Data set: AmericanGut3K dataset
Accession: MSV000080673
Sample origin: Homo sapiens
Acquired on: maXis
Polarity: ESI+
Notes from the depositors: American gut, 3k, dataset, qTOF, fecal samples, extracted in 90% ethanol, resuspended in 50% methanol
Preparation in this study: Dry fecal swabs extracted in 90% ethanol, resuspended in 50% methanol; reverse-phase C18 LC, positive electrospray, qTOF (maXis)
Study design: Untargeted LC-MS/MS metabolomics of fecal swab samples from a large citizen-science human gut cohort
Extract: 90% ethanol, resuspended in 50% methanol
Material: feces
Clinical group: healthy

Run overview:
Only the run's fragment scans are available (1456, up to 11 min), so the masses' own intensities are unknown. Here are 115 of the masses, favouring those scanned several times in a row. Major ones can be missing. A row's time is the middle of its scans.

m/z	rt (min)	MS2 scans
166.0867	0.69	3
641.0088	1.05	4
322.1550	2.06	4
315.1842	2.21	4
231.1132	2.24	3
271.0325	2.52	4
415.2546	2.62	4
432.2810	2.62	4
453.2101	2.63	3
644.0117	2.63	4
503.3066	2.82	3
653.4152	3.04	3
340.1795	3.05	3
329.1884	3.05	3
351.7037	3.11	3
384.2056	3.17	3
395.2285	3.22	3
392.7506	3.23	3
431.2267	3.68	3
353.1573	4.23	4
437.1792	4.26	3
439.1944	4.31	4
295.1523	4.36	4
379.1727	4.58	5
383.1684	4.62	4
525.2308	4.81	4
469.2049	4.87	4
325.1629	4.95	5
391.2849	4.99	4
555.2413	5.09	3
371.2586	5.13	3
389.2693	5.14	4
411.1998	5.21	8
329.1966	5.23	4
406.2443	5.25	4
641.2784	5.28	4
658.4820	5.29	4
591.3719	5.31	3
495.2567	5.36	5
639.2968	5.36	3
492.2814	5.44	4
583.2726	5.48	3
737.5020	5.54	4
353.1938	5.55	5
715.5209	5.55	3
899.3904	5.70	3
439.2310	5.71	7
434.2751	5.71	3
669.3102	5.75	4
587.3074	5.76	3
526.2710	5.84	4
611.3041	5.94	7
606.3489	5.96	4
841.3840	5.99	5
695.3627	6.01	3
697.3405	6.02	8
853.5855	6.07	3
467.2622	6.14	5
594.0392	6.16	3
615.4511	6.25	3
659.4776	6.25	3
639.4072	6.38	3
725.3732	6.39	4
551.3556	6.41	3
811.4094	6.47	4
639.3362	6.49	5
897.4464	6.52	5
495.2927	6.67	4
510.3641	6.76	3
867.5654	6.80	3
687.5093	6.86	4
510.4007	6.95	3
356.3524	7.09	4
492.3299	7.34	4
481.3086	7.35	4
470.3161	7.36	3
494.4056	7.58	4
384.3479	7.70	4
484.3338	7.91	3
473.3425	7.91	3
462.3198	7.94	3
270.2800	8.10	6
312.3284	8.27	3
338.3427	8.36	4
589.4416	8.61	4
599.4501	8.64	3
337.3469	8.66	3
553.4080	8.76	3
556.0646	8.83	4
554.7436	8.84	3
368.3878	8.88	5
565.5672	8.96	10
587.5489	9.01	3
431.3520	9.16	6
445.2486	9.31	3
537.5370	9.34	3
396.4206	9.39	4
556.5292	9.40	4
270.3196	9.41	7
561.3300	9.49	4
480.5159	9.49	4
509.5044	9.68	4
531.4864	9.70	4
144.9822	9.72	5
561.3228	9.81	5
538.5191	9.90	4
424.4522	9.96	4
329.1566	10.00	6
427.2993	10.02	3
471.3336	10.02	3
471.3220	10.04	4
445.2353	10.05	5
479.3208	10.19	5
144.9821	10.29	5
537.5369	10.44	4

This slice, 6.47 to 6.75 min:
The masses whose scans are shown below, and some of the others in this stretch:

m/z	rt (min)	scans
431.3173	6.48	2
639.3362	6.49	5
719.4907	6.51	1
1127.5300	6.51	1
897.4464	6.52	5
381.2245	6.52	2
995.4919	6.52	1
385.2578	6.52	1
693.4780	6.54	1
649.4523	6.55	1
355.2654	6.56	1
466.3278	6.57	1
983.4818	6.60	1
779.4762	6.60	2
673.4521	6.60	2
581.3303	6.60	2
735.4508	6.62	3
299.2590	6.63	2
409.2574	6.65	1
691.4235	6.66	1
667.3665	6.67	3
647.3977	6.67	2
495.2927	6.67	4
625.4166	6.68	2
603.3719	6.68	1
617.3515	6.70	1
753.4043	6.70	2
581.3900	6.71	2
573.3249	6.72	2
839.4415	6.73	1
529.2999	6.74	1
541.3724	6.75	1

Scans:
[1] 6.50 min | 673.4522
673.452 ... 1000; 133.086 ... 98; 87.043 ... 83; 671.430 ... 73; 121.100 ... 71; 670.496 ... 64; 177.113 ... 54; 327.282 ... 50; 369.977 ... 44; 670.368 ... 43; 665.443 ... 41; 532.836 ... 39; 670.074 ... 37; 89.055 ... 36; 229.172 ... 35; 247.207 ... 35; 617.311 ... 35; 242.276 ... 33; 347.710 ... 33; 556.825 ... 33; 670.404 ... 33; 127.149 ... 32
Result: Ion formula probably C36H65O11+. A better scan would help confirm this.

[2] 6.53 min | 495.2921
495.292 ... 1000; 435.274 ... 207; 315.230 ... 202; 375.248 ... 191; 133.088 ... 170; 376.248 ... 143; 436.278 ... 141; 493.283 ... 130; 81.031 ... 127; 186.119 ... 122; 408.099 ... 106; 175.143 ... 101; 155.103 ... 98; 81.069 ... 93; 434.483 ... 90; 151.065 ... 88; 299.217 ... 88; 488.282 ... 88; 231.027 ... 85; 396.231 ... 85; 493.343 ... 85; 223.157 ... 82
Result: Ion formula probably C25H44NaO8+. A better scan would help confirm this.

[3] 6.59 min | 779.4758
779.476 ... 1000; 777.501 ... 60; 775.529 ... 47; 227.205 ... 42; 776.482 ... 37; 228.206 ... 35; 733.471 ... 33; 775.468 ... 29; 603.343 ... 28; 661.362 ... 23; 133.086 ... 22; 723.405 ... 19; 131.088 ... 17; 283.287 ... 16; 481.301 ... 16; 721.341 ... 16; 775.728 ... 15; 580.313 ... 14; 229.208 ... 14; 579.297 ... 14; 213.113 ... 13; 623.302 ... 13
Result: Losses from the precursor: CH2O2 to 733.471. Low-mass fragments fit 133.086 C6H13O3+. Possible markers: 133.086 (polyethylene glycol unit). No formula scored well. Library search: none.

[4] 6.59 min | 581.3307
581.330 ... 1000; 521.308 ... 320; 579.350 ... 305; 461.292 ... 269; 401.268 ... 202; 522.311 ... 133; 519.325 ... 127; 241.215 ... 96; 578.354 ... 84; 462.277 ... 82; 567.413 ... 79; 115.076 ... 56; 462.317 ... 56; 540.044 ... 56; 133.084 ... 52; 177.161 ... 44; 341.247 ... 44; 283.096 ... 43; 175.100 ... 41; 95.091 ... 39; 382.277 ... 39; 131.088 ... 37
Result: Ion formula probably C31H49O10+. A better scan would help confirm this.

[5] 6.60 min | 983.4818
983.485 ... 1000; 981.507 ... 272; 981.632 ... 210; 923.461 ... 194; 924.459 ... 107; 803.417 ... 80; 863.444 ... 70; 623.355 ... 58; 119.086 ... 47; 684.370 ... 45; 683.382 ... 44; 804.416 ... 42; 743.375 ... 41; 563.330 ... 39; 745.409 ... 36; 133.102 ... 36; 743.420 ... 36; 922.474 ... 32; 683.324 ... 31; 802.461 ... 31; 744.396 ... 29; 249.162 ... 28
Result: Ion formula probably C47H76NaO20+. (p = 0.82).
Assigned peaks:
- 983.485: precursor
- 863.444: C45H67O16+
- 804.416: C39H64O17+•
- 803.417: C41H64NaO14+ loss of C6H12O6
- 745.409: C39H62NaO12+
- 744.396: C37H60O15+•
- 623.355: C35H52NaO8+
- 133.102: C10H13+

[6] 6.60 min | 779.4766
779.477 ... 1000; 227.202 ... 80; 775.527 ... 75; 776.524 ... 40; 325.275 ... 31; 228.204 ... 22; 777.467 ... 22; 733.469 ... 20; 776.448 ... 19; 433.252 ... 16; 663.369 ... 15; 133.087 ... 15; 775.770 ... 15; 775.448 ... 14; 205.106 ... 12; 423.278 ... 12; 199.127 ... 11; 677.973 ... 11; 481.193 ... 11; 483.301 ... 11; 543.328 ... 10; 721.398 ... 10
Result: Losses from the precursor: CH2O2 to 733.469. No formula scored well. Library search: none.

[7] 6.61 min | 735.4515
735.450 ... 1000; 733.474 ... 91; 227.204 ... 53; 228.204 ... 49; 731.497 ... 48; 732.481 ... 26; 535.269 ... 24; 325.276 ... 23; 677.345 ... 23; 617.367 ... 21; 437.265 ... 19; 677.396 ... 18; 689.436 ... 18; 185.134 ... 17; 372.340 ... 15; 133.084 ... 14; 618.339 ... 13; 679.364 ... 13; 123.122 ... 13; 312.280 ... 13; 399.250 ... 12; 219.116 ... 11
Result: Ion formula probably C35H68NaO14+. Another ion of the same compound would help confirm this.

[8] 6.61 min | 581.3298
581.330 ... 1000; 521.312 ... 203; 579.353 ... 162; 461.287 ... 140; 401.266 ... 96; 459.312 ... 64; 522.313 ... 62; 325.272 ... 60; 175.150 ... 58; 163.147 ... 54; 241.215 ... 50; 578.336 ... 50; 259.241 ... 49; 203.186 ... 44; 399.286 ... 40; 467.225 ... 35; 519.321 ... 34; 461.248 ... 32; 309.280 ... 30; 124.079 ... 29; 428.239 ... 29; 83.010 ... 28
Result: Ion formula probably C31H49O10+. A better scan would help confirm this. (p = 0.75).
Assigned peaks:
- 581.330: precursor
- 521.312: C29H45O8+ loss of C2H4O2
- 467.225: C24H35O9+ loss of C7H14O
- 461.287: C27H41O6+ loss of C4H8O4
- 459.312: C28H43O5+ loss of C3H6O5
- 428.239: C22H36O8+•
- 401.266: C25H37O4+ loss of C6H12O6
- 399.286: C26H39O3+ loss of C5H10O7
- 325.272: C20H37O3+
- 259.241: C19H31+
- 241.215: C15H29O2+
- 163.147: C12H19+

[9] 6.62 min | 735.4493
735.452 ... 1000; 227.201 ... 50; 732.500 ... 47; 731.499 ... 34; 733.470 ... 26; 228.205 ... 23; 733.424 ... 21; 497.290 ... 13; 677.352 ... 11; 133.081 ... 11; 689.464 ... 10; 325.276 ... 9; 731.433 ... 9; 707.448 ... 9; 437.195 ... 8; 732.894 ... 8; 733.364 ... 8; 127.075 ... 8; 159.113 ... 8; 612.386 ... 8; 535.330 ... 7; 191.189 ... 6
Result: Ion formula probably C35H68NaO14+. Another ion of the same compound would help confirm this.

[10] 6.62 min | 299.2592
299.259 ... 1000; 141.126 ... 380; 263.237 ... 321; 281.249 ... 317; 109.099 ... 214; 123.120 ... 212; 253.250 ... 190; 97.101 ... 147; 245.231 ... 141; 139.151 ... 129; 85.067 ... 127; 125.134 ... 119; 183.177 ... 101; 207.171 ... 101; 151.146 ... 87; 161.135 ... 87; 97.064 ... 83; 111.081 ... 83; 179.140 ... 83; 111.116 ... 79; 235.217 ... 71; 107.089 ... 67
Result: Ion formula probably C18H35O3+.

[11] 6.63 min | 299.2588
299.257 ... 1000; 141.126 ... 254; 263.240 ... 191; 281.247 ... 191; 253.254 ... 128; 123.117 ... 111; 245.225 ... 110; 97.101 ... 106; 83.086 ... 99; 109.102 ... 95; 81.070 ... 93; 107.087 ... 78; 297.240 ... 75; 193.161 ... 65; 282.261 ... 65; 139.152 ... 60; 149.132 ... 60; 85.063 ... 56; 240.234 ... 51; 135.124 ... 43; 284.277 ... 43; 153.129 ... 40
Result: Ion formula C18H35O3+; adduct and structure open.

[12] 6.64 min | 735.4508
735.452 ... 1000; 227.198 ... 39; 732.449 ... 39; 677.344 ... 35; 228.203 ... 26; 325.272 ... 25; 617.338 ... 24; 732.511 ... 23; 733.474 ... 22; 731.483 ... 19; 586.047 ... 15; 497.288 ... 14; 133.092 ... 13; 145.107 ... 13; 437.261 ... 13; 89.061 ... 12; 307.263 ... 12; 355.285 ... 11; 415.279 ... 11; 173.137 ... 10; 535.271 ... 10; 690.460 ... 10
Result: Ion formula probably C35H68NaO14+. Another ion of the same compound would help confirm this.

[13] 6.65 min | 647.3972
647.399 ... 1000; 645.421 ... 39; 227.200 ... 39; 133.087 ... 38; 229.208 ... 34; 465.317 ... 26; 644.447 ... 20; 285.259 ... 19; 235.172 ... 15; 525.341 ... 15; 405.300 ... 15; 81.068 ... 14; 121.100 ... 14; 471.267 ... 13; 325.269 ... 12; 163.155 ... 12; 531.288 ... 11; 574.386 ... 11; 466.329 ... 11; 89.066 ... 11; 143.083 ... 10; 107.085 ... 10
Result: Low-mass fragments fit 163.155 C6H19N4O+, 121.100 C9H13+, 107.085 C8H11+. No formula scored well. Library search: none.

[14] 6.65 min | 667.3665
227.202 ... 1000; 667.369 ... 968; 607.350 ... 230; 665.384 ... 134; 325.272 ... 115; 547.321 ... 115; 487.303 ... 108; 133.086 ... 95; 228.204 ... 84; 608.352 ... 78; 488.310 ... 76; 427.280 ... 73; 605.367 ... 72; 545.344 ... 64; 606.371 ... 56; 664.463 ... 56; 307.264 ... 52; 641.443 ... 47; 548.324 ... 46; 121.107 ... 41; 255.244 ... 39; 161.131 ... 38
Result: Losses from the precursor: C6H12O6 to 487.303. Low-mass fragments fit 133.086 C6H13O3+. No formula scored well. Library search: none.

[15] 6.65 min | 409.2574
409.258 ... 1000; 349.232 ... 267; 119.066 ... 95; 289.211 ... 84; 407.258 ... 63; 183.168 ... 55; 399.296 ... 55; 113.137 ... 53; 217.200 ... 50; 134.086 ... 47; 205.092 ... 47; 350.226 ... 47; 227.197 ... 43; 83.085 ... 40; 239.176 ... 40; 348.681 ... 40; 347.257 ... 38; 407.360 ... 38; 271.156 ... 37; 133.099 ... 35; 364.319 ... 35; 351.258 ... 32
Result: Ion formula probably C23H37O6+. A better scan would help confirm this.

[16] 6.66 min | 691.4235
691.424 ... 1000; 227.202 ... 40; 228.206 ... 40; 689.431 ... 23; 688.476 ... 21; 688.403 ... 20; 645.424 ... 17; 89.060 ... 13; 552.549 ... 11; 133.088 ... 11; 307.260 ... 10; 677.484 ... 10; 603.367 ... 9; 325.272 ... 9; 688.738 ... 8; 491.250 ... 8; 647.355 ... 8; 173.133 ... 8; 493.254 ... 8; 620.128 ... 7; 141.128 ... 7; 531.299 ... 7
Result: Ion formula probably C33H64NaO13+. Another ion of the same compound would help confirm this.

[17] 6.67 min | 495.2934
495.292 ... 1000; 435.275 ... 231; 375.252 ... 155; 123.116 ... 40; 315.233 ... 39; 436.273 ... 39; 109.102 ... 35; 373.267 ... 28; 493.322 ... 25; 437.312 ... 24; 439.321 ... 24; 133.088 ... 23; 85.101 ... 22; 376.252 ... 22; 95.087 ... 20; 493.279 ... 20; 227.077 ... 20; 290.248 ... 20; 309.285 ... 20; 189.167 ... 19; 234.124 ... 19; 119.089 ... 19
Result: Ion formula probably C25H44NaO8+. (p = 0.58).
Assigned peaks:
- 495.292: precursor
- 435.275: C25H39O6+
- 123.116: C9H15+
- 109.102: C8H13+
- 85.101: C6H13+

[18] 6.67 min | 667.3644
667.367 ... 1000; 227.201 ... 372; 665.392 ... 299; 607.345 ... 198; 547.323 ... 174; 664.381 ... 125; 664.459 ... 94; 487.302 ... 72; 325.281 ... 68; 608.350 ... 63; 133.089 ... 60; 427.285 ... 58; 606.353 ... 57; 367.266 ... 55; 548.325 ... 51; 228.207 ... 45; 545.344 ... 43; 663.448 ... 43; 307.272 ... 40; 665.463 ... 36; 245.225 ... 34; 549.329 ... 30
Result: Losses from the precursor: C2H4O2 to 607.345, C6H12O6 to 487.302. No formula scored well. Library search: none.

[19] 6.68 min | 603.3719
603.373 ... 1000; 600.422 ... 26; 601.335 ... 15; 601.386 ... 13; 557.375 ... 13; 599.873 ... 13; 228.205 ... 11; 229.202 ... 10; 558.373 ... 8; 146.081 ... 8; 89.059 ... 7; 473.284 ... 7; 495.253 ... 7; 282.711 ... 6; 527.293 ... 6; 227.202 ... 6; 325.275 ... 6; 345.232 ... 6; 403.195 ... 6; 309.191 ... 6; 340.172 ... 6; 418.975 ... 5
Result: Ion formula probably C29H56NaO11+. Another ion of the same compound would help confirm this.

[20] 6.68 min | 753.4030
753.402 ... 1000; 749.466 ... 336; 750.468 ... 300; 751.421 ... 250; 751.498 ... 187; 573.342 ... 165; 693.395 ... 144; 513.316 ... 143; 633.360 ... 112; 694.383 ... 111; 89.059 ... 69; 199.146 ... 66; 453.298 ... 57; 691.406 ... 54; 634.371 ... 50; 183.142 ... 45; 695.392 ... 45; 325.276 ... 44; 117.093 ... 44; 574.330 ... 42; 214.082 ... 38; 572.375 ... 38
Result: Losses from the precursor: C6H12O6 to 573.342. Low-mass fragments fit 89.059 C4H9O2+. Possible markers: 89.059 (polyethylene glycol unit). No formula scored well. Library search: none.

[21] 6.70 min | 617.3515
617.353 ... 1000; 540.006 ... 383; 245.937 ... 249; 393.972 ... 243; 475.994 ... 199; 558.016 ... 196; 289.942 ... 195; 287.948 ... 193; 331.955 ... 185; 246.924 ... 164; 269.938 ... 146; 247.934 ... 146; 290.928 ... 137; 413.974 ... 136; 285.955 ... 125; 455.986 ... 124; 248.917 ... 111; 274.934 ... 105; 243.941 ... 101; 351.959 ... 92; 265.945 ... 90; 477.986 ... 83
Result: Ion formula probably C31H53O12+. Another ion of the same compound would help confirm this. Much of the strong signal is not assigned to this ion.

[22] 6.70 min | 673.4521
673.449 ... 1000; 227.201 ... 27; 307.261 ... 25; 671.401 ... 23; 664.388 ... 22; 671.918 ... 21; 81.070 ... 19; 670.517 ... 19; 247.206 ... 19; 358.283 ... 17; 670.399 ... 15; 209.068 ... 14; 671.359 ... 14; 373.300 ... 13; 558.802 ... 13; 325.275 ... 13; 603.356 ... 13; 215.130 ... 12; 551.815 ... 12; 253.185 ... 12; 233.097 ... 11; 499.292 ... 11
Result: Ion formula probably C36H65O11+. A better scan would help confirm this.

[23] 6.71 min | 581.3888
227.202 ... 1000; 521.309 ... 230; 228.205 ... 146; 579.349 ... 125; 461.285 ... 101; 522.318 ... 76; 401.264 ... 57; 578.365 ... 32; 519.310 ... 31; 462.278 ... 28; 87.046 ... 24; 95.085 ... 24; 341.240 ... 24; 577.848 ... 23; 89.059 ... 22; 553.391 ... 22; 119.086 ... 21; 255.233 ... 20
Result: Ion formula probably C29H57O11+. A better scan would help confirm this.

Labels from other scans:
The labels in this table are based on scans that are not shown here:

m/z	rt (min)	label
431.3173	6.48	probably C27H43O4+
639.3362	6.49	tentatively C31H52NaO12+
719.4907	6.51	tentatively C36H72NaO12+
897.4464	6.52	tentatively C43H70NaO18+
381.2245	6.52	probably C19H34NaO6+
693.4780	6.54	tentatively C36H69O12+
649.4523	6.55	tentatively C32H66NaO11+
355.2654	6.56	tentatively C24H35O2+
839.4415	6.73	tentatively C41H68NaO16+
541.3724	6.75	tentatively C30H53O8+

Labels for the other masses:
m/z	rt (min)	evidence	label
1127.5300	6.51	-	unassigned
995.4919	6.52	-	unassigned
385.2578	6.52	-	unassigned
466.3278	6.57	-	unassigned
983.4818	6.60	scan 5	tentatively C47H76NaO20+
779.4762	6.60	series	likely an ethoxylated polymer, one of a series 44.026 Da apart in neutral mass
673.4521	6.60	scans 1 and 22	tentatively C36H65O11+
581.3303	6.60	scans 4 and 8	tentatively C31H49O10+
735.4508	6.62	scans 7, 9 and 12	tentatively C35H68NaO14+, in a PEG-type series, so probably a contaminant
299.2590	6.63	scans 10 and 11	tentatively C18H35O3+
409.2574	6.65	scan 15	tentatively C23H37O6+
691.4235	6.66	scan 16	tentatively C33H64NaO13+, in a PEG-type series, so probably a contaminant
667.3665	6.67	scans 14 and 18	unassigned
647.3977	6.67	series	likely an ethoxylated polymer, one of a series 44.026 Da apart in neutral mass
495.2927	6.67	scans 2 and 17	tentatively C25H44NaO8+
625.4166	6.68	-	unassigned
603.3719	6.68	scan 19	tentatively C29H56NaO11+, in a PEG-type series, so probably a contaminant
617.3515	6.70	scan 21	tentatively C31H53O12+ (the spectrum may be mixed)
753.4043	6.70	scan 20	unassigned
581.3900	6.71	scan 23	tentatively C29H57O11+
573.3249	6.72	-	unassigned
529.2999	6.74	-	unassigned